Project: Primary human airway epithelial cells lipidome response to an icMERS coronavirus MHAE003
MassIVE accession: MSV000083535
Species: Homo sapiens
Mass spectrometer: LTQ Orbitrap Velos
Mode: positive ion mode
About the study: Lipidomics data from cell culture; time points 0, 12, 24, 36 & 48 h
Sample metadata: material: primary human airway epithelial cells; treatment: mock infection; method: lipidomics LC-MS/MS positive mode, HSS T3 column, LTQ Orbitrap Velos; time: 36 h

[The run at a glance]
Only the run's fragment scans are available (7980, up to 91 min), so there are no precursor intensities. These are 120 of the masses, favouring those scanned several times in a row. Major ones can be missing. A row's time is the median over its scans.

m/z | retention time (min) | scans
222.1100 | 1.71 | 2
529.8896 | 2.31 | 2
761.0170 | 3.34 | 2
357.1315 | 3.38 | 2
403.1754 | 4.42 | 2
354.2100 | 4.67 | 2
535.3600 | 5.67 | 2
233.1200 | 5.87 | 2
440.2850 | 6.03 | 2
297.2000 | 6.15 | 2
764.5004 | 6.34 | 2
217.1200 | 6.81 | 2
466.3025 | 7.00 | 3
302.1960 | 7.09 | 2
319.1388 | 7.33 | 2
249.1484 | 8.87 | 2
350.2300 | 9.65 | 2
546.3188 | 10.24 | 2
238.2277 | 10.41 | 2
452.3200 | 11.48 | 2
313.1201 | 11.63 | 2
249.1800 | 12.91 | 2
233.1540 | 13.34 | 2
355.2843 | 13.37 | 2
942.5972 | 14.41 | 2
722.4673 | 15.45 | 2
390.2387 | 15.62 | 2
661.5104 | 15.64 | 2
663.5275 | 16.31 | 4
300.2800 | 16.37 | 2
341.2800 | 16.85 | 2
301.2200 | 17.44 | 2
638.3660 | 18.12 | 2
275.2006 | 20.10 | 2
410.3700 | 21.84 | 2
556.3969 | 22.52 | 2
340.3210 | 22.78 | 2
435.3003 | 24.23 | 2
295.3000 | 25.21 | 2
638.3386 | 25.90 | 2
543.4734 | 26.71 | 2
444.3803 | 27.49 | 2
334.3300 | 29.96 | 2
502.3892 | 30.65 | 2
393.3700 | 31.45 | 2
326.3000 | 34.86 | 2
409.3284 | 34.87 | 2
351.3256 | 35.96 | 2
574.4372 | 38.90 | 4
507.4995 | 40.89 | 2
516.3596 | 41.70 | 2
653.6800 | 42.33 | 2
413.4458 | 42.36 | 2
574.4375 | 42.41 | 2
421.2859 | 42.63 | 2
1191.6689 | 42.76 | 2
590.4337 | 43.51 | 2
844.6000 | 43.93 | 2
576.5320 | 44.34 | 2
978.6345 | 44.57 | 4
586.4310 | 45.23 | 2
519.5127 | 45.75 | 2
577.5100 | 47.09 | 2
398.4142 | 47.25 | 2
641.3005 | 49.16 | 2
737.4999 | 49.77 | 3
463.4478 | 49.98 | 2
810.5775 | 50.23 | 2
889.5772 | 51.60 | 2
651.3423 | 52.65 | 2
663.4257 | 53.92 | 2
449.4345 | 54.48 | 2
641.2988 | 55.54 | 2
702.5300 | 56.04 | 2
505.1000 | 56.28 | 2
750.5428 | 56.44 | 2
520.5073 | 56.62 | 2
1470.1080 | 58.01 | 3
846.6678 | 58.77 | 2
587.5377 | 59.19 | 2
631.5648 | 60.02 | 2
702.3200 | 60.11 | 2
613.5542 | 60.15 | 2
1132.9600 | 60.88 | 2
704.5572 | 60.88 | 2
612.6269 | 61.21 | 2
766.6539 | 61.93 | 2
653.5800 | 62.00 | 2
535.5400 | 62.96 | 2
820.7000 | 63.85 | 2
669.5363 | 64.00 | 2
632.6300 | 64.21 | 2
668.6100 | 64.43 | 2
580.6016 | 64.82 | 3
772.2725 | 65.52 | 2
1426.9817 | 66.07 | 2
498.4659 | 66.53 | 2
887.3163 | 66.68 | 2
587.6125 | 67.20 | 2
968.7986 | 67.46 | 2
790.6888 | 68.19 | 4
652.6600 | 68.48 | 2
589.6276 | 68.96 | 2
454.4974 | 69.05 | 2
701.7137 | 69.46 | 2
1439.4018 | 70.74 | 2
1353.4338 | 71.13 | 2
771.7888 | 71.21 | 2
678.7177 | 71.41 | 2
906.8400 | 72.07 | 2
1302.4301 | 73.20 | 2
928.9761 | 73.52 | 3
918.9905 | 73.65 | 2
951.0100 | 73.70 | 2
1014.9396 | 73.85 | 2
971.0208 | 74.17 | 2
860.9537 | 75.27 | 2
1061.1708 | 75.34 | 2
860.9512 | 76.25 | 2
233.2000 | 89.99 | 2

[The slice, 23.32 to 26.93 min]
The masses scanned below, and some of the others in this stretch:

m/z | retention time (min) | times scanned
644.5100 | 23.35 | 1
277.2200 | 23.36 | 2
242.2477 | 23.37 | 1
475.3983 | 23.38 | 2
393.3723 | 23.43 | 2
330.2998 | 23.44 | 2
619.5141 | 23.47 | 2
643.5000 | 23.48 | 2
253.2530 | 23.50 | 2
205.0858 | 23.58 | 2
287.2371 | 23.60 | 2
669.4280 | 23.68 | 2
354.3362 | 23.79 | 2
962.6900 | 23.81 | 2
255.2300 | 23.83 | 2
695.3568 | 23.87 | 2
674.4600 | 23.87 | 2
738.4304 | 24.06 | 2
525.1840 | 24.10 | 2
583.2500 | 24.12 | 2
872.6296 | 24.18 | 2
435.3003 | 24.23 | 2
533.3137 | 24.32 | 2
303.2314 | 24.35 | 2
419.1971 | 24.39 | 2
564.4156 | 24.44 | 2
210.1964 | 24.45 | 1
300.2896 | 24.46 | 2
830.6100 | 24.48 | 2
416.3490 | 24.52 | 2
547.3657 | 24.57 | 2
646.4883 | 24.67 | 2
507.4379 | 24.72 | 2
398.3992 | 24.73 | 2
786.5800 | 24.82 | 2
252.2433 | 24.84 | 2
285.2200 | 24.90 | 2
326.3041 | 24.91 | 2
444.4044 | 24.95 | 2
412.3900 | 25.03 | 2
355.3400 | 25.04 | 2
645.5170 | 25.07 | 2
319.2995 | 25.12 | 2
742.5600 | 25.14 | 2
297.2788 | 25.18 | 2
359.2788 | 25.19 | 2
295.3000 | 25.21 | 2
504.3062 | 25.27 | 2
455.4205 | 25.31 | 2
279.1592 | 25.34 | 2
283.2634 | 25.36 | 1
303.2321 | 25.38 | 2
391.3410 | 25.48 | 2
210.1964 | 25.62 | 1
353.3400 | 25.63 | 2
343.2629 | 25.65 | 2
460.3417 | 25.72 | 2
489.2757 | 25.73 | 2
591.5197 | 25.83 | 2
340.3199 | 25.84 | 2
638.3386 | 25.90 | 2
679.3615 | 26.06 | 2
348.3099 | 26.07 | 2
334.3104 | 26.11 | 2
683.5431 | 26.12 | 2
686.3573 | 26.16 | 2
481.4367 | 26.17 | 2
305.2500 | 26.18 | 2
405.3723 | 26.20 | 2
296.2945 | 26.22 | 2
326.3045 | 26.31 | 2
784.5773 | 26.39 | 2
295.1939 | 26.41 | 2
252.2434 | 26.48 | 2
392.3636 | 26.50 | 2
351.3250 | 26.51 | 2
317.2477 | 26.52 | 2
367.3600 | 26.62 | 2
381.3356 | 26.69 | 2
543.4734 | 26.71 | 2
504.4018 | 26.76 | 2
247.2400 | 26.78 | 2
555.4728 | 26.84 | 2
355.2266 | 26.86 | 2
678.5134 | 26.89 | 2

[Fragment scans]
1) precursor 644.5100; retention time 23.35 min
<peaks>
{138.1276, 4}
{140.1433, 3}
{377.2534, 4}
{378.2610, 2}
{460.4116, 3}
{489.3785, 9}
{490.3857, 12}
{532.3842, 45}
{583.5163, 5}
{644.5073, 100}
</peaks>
Ranked ion formulas (unconfirmed): C36H70NO8+, score 0.51. If C36H70NO8+: assigned ions: 532.3842 C28H54NO8+, 489.3785 C27H53O7+, 377.2534 C19H37O7+, 140.1433 C9H18N+, 138.1276 C9H16N+.

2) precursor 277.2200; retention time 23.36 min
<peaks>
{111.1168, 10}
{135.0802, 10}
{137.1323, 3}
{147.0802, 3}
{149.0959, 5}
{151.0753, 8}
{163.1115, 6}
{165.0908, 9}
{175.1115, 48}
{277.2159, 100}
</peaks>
No confident match or formula.

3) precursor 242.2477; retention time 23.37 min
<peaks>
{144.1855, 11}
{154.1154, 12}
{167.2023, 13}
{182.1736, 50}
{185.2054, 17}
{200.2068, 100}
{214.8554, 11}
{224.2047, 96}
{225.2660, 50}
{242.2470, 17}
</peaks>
Ion formula probably C15H32NO+. A better scan would help confirm this. Some main peaks are unassigned, so the spectrum may be mixed.

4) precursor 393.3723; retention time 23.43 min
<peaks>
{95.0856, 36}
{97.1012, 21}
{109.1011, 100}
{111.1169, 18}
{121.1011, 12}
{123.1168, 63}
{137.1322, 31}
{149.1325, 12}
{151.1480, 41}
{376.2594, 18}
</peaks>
Ion formula probably C26H49O2+.
Annotated peaks:
  m/z 151.1480 C11H19+
  m/z 149.1325 C11H17+
  m/z 137.1322 C10H17+
  m/z 123.1168 C9H15+
  m/z 121.1011 C9H13+
  m/z 111.1169 C8H15+
  m/z 109.1011 C8H13+
  m/z 97.1012 C7H13+
  m/z 95.0856 C7H11+

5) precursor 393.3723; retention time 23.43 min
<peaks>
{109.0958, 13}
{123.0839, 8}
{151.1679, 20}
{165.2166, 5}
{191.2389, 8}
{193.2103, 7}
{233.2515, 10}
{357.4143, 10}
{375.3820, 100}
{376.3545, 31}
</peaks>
Ion formula probably C26H49O2+. A better scan would help confirm this. Some main peaks are unassigned, so the spectrum may be mixed.

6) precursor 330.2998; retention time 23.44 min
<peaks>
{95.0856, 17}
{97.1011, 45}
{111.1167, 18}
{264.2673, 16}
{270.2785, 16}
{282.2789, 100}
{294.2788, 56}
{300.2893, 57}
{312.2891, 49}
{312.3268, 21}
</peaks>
C19H40NO3+; most likely C19H39NO3 as [M+H]+. No structure assigned.
Annotated peaks:
  m/z 312.2891 C19H38NO2+
  m/z 300.2893 C18H38NO2+
  m/z 294.2788 C19H36NO+
  m/z 282.2789 C18H36NO+
  m/z 270.2785 C17H36NO+
  m/z 264.2673 C18H34N+
  m/z 111.1167 C8H15+
  m/z 97.1011 C7H13+
  m/z 95.0856 C7H11+

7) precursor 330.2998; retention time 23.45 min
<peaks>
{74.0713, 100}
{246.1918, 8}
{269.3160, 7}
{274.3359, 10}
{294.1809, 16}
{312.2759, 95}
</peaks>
Ion formula C19H40NO3+; adduct and structure open. A better scan would help confirm this. Some main peaks are unassigned, so the spectrum may be mixed.

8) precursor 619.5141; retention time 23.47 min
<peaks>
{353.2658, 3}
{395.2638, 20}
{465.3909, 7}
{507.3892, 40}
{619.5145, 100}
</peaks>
Reads as inorganic or metal-containing ion. A better scan would help confirm this.

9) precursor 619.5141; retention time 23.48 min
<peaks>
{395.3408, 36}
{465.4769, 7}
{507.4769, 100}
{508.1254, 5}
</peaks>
Reads as inorganic or metal-containing ion. A better scan would help confirm this.

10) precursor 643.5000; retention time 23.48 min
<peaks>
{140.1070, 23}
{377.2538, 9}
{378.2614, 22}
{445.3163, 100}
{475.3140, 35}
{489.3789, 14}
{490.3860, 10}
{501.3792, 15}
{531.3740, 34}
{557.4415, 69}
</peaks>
Reads as inorganic or metal-containing ion. A better scan would help confirm this.

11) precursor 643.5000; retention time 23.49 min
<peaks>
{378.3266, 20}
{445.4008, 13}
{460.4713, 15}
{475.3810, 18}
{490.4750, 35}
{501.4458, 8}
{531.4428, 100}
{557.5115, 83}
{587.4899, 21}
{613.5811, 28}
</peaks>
Reads as inorganic or metal-containing ion. A better scan would help confirm this.

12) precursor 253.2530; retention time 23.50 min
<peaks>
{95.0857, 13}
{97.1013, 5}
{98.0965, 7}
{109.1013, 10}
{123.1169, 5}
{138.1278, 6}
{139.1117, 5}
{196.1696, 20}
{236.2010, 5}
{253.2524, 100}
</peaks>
Ion formula probably C17H33O+.

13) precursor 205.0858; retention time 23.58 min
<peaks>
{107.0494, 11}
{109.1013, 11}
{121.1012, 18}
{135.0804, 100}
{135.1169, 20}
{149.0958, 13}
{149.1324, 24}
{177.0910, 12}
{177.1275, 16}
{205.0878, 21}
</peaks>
Ion formula C12H13O3+; adduct and structure open.
Annotated peaks:
  m/z 205.0878 C12H13O3+ precursor
  m/z 177.0910 C11H13O2+
  m/z 149.0958 C10H13O+
  m/z 135.0804 C9H11O+
  m/z 121.1012 C9H13+
  m/z 107.0494 C7H7O+

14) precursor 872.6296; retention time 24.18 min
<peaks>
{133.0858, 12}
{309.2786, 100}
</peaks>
C44H90NO15+; most likely C44H86O15 as [M+NH4]+. No structure assigned.
Ranked candidates for C44H86O15 [M+NH4]+:
  CCCCCCCCC=CCCCCCCCC(=O)OCCOCCOCCOCCOCCOCCOCCOCCOCCOCCOCCOCCOCCO (in silico) 20%
  other 80%
Annotated peaks:
  m/z 309.2786 C20H37O2+
  m/z 133.0858 C6H13O3+

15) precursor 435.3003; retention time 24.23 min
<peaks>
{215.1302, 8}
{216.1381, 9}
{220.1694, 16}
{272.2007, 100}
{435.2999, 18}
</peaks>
C28H39N2O2+; most likely C28H38N2O2 as [M+H]+. No structure assigned.
Annotated peaks:
  m/z 435.2999 C28H39N2O2+ precursor
  m/z 272.2007 C18H26NO+
  m/z 220.1694 C14H22NO+
  m/z 216.1381 C14H18NO+

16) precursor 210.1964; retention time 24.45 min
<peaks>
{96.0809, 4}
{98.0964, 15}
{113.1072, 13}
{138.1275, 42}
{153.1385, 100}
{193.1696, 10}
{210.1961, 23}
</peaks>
C12H24N3+; most likely C12H23N3 as [M+H]+. No structure assigned.
Annotated peaks:
  m/z 210.1961 C12H24N3+ precursor
  m/z 193.1696 C12H21N2+
  m/z 153.1385 C9H17N2+
  m/z 138.1275 C9H16N+
  m/z 113.1072 C6H13N2+
  m/z 98.0964 C6H12N+
  m/z 96.0809 C6H10N+

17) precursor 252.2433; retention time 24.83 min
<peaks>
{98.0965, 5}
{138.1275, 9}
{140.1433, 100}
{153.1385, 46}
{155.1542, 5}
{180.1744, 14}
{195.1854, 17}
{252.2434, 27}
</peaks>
C15H30N3+; most likely C15H29N3 as [M+H]+. No structure assigned.
Annotated peaks:
  m/z 252.2434 C15H30N3+ precursor
  m/z 195.1854 C12H23N2+
  m/z 180.1744 C12H22N+
  m/z 155.1542 C9H19N2+
  m/z 153.1385 C9H17N2+
  m/z 140.1433 C9H18N+
  m/z 138.1275 C9H16N+
  m/z 98.0965 C6H12N+

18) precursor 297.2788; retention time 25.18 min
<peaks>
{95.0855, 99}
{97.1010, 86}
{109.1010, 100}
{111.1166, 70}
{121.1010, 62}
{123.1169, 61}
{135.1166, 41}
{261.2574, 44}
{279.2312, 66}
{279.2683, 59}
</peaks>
Ion formula probably C19H37O2+.
Annotated peaks:
  m/z 279.2683 C19H35O+
  m/z 261.2574 C19H33+
  m/z 135.1166 C10H15+
  m/z 123.1169 C9H15+
  m/z 121.1010 C9H13+
  m/z 111.1166 C8H15+
  m/z 109.1010 C8H13+
  m/z 97.1010 C7H13+
  m/z 95.0855 C7H11+

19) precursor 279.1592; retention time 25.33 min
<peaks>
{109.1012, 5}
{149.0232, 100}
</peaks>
Formula C16H22O4, ion [M+H]+. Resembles Dibutyl phthalate (CCCCOC(=O)c1ccccc1C(=O)OCCCC) but not peak for peak; possibly an isomer.
Annotated peaks:
  m/z 149.0232 C8H5O3+
  m/z 109.1012 C8H13+

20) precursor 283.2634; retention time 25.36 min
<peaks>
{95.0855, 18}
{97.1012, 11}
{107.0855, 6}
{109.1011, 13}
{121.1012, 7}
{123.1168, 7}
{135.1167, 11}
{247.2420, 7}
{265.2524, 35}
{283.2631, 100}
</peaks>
C18H35O2+; most likely C18H34O2 as [M+H]+. No structure assigned.
Annotated peaks:
  m/z 283.2631 C18H35O2+ precursor
  m/z 265.2524 C18H33O+
  m/z 247.2420 C18H31+
  m/z 135.1167 C10H15+
  m/z 123.1168 C9H15+
  m/z 121.1012 C9H13+
  m/z 109.1011 C8H13+
  m/z 107.0855 C8H11+
  m/z 97.1012 C7H13+
  m/z 95.0855 C7H11+

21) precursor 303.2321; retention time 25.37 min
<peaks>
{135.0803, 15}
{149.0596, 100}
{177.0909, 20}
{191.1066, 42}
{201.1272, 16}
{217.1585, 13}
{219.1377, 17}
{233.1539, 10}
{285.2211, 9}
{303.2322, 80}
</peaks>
Ion formula C20H31O2+; adduct and structure open.
Annotated peaks:
  m/z 303.2322 C20H31O2+ precursor
  m/z 285.2211 C20H29O+
  m/z 233.1539 C15H21O2+
  m/z 219.1377 C14H19O2+
  m/z 217.1585 C15H21O+
  m/z 201.1272 C14H17O+
  m/z 191.1066 C12H15O2+
  m/z 177.0909 C11H13O2+
  m/z 149.0596 C9H9O2+
  m/z 135.0803 C9H11O+

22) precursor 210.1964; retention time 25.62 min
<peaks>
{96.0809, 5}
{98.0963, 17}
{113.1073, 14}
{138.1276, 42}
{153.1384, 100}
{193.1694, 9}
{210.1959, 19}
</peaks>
C12H24N3+; most likely C12H23N3 as [M+H]+. No structure assigned.
Annotated peaks:
  m/z 210.1959 C12H24N3+ precursor
  m/z 193.1694 C12H21N2+
  m/z 153.1384 C9H17N2+
  m/z 138.1276 C9H16N+
  m/z 113.1073 C6H13N2+
  m/z 98.0963 C6H12N+
  m/z 96.0809 C6H10N+

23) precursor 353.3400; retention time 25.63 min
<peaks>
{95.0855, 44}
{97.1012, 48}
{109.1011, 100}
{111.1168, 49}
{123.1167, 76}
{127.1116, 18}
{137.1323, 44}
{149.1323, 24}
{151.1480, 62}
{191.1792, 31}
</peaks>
C23H45O2+; most likely C23H44O2 as [M+H]+. No structure assigned.
Annotated peaks:
  m/z 191.1792 C14H23+
  m/z 151.1480 C11H19+
  m/z 149.1323 C11H17+
  m/z 137.1323 C10H17+
  m/z 127.1116 C8H15O+
  m/z 123.1167 C9H15+
  m/z 111.1168 C8H15+
  m/z 109.1011 C8H13+
  m/z 97.1012 C7H13+
  m/z 95.0855 C7H11+

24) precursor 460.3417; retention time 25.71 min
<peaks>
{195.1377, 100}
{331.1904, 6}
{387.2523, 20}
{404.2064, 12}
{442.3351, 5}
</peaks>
Ion formula C28H46NO4+; adduct and structure open.
Annotated peaks:
  m/z 387.2523 C24H35O4+
  m/z 331.1904 C20H27O4+
  m/z 195.1377 C12H19O2+

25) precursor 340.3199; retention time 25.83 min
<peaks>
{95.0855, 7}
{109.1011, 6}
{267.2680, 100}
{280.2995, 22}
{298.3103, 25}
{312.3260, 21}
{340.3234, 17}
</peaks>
C21H42NO2+; most likely C21H41NO2 as [M+H]+. No structure assigned.
Annotated peaks:
  m/z 340.3234 C21H42NO2+ precursor
  m/z 312.3260 C20H42NO+
  m/z 298.3103 C19H40NO+
  m/z 280.2995 C19H38N+
  m/z 267.2680 C18H35O+
  m/z 109.1011 C8H13+
  m/z 95.0855 C7H11+

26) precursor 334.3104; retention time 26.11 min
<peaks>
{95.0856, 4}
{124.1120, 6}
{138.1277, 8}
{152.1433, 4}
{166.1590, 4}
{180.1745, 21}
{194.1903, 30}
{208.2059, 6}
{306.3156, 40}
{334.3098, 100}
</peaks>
Ion formula C22H40NO+; adduct and structure open.
Annotated peaks:
  m/z 334.3098 C22H40NO+ precursor
  m/z 306.3156 C21H40N+
  m/z 208.2059 C14H26N+
  m/z 194.1903 C13H24N+
  m/z 180.1745 C12H22N+
  m/z 166.1590 C11H20N+
  m/z 152.1433 C10H18N+
  m/z 138.1277 C9H16N+
  m/z 124.1120 C8H14N+
  m/z 95.0856 C7H11+

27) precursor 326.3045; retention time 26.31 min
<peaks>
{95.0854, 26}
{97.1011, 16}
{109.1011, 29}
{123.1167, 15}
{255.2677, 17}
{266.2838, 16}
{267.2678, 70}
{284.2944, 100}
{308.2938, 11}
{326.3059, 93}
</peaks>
C20H40NO2+; most likely C20H39NO2 as [M+H]+. No structure assigned.
Ranked candidates for C20H39NO2 [M+H]+:
  N-(2-oxoethyl)octadecanamide, CCCCCCCCCCCCCCCCCC(=O)NCC=O 36%
  other 64%
Annotated peaks:
  m/z 326.3059 C20H40NO2+ precursor
  m/z 308.2938 C20H38NO+
  m/z 284.2944 C18H38NO+
  m/z 267.2678 C18H35O+
  m/z 266.2838 C18H36N+
  m/z 255.2677 C17H35O+
  m/z 123.1167 C9H15+
  m/z 109.1011 C8H13+
  m/z 97.1011 C7H13+
  m/z 95.0854 C7H11+

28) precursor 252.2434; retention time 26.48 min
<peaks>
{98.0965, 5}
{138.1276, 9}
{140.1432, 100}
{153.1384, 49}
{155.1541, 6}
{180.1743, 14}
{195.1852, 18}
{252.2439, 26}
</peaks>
C15H30N3+; most likely C15H29N3 as [M+H]+. No structure assigned.
Annotated peaks:
  m/z 252.2439 C15H30N3+ precursor
  m/z 195.1852 C12H23N2+
  m/z 180.1743 C12H22N+
  m/z 155.1541 C9H19N2+
  m/z 153.1384 C9H17N2+
  m/z 140.1432 C9H18N+
  m/z 138.1276 C9H16N+
  m/z 98.0965 C6H12N+

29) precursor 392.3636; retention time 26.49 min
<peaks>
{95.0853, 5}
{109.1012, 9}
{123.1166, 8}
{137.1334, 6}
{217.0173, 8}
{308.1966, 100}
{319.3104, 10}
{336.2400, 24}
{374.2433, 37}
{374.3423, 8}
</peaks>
Ion formula probably C24H46N3O+. A better scan would help confirm this.

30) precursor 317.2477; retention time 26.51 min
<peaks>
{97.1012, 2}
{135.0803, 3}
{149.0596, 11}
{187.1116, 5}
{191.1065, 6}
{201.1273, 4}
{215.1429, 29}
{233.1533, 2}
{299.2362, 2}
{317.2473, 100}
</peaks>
C21H33O2+; most likely C21H32O2 as [M+H]+. No structure assigned.
Annotated peaks:
  m/z 317.2473 C21H33O2+ precursor
  m/z 299.2362 C21H31O+
  m/z 233.1533 C15H21O2+
  m/z 215.1429 C15H19O+
  m/z 201.1273 C14H17O+
  m/z 191.1065 C12H15O2+
  m/z 187.1116 C13H15O+
  m/z 149.0596 C9H9O2+
  m/z 135.0803 C9H11O+
  m/z 97.1012 C7H13+

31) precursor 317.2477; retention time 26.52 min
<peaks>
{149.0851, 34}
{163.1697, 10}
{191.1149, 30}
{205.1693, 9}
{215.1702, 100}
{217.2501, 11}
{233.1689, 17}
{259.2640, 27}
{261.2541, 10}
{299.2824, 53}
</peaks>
Ion formula C21H33O2+; adduct and structure open. A better scan would help confirm this. Some main peaks are unassigned, so the spectrum may be mixed.

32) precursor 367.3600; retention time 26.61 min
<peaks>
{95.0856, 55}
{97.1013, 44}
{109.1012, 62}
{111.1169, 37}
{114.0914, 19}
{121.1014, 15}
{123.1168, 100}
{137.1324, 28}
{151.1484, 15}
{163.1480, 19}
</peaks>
Low-mass fragments fit 163.1480 C12H19+, 151.1484 C11H19+, 137.1324 C10H17+, 123.1168 C9H15+, 121.1014 C9H13+, 111.1169 C8H15+, 109.1012 C8H13+, 97.1013 C7H13+, 95.0856 C7H11+.

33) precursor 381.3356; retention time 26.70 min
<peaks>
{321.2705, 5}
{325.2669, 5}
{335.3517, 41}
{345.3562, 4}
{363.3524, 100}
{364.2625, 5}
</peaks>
Ion formula C24H45O3+; adduct and structure open. A better scan would help confirm this. Some main peaks are unassigned, so the spectrum may be mixed.

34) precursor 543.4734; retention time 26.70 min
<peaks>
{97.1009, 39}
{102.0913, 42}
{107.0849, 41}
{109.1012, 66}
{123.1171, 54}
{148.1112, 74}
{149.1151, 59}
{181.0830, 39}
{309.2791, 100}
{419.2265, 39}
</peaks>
Ranked ion formulas (unconfirmed): C31H63N2O5+, score 0.18. Low-mass fragments fit 148.1112 C10H14N+, 123.1171 C9H15+, 109.1012 C8H13+, 107.0849 C8H11+, 97.1009 C7H13+.

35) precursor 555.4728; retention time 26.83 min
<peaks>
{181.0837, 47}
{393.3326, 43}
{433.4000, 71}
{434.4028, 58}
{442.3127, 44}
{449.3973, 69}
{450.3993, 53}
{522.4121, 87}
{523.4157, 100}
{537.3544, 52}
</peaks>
No annotation.

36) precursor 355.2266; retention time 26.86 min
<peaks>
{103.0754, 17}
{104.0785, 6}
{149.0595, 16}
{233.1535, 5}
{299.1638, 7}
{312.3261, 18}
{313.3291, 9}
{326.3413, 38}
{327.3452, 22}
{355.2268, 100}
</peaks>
Ion formula probably C23H31O3+. A better scan would help confirm this.

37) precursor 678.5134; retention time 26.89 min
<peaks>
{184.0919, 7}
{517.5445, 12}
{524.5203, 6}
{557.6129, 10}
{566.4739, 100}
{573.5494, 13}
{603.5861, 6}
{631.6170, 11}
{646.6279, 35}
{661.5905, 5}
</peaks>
Reads as inorganic or metal-containing ion.

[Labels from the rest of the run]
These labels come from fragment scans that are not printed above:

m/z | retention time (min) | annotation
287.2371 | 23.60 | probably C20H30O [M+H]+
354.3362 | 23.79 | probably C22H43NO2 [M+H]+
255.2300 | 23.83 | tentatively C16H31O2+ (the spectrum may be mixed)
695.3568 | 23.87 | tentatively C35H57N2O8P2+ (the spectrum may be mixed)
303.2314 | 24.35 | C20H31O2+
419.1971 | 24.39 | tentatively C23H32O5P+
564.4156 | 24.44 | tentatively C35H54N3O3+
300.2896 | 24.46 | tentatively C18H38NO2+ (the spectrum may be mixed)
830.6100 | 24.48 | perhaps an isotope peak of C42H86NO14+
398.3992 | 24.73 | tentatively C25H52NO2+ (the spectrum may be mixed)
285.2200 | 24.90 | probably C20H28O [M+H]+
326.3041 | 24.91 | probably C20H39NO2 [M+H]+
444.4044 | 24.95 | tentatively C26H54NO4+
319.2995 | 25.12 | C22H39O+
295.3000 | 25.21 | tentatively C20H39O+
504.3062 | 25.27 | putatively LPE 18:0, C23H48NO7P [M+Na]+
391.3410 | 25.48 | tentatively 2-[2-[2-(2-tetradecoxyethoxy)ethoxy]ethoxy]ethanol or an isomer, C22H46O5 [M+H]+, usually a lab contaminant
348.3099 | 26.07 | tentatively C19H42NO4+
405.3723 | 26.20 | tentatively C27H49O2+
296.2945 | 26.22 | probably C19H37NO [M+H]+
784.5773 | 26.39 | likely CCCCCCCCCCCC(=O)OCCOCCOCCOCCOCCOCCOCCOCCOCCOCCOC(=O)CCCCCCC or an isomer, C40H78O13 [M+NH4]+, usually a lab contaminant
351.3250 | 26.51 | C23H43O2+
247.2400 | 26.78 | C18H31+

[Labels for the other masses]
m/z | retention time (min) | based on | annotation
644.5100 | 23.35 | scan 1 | no label
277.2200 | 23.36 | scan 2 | no label
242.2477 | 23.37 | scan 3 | tentatively C15H32NO+ (the spectrum may be mixed)
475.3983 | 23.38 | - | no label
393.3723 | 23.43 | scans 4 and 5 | tentatively C26H49O2+
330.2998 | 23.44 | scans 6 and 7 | probably C19H39NO3 [M+H]+
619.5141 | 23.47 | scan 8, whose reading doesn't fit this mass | no label
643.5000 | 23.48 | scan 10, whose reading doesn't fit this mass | no label
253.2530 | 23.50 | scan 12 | tentatively C17H33O+
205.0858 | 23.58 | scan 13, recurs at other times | C12H13O3+ (perhaps background, or a peak's tail)
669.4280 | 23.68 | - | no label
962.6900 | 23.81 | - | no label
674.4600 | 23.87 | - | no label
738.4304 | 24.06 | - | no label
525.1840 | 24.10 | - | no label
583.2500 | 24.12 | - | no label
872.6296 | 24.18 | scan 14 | probably C44H86O15 [M+NH4]+
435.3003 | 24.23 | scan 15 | probably C28H38N2O2 [M+H]+
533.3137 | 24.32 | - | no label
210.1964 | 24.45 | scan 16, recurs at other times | probably C12H23N3 [M+H]+ (perhaps background, or a peak's tail)
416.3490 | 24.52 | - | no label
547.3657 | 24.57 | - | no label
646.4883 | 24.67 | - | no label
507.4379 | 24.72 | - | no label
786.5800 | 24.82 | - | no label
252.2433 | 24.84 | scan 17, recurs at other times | probably C15H29N3 [M+H]+ (perhaps background, or a peak's tail)
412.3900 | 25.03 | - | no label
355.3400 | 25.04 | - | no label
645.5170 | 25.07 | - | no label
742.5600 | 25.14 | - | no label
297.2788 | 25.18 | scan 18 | tentatively C19H37O2+
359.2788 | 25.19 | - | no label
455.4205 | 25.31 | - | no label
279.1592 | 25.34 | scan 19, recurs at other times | tentatively Dibutyl phthalate or an isomer, C16H22O4 [M+H]+, usually a lab contaminant (perhaps background, or a peak's tail)
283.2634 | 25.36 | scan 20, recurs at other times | probably C18H34O2 [M+H]+ (perhaps background, or a peak's tail)
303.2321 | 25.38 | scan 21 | C20H31O2+
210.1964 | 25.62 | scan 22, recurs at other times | probably C12H23N3 [M+H]+ (perhaps background, or a peak's tail)
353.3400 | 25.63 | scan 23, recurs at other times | probably C23H44O2 [M+H]+ (perhaps background, or a peak's tail)
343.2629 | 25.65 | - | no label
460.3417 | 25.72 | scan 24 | C28H46NO4+
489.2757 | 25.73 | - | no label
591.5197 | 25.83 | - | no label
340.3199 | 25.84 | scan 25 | probably C21H41NO2 [M+H]+
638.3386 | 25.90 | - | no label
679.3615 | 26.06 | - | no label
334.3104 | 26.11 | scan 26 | C22H40NO+
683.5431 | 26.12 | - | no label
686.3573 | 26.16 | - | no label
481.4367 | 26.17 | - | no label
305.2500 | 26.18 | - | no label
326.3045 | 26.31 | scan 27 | probably C20H39NO2 [M+H]+
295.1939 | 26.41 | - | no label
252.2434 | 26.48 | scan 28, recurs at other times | probably C15H29N3 [M+H]+ (perhaps background, or a peak's tail)
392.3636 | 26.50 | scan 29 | tentatively C24H46N3O+
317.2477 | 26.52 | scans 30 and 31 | probably C21H32O2 [M+H]+
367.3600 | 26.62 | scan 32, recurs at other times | no label (perhaps background, or a peak's tail)
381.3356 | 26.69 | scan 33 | probably C24H45O3+ (the spectrum may be mixed)
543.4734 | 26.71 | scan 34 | no label
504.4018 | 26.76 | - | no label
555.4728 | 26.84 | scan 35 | no label
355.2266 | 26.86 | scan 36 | tentatively C23H31O3+
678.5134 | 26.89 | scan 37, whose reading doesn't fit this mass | no label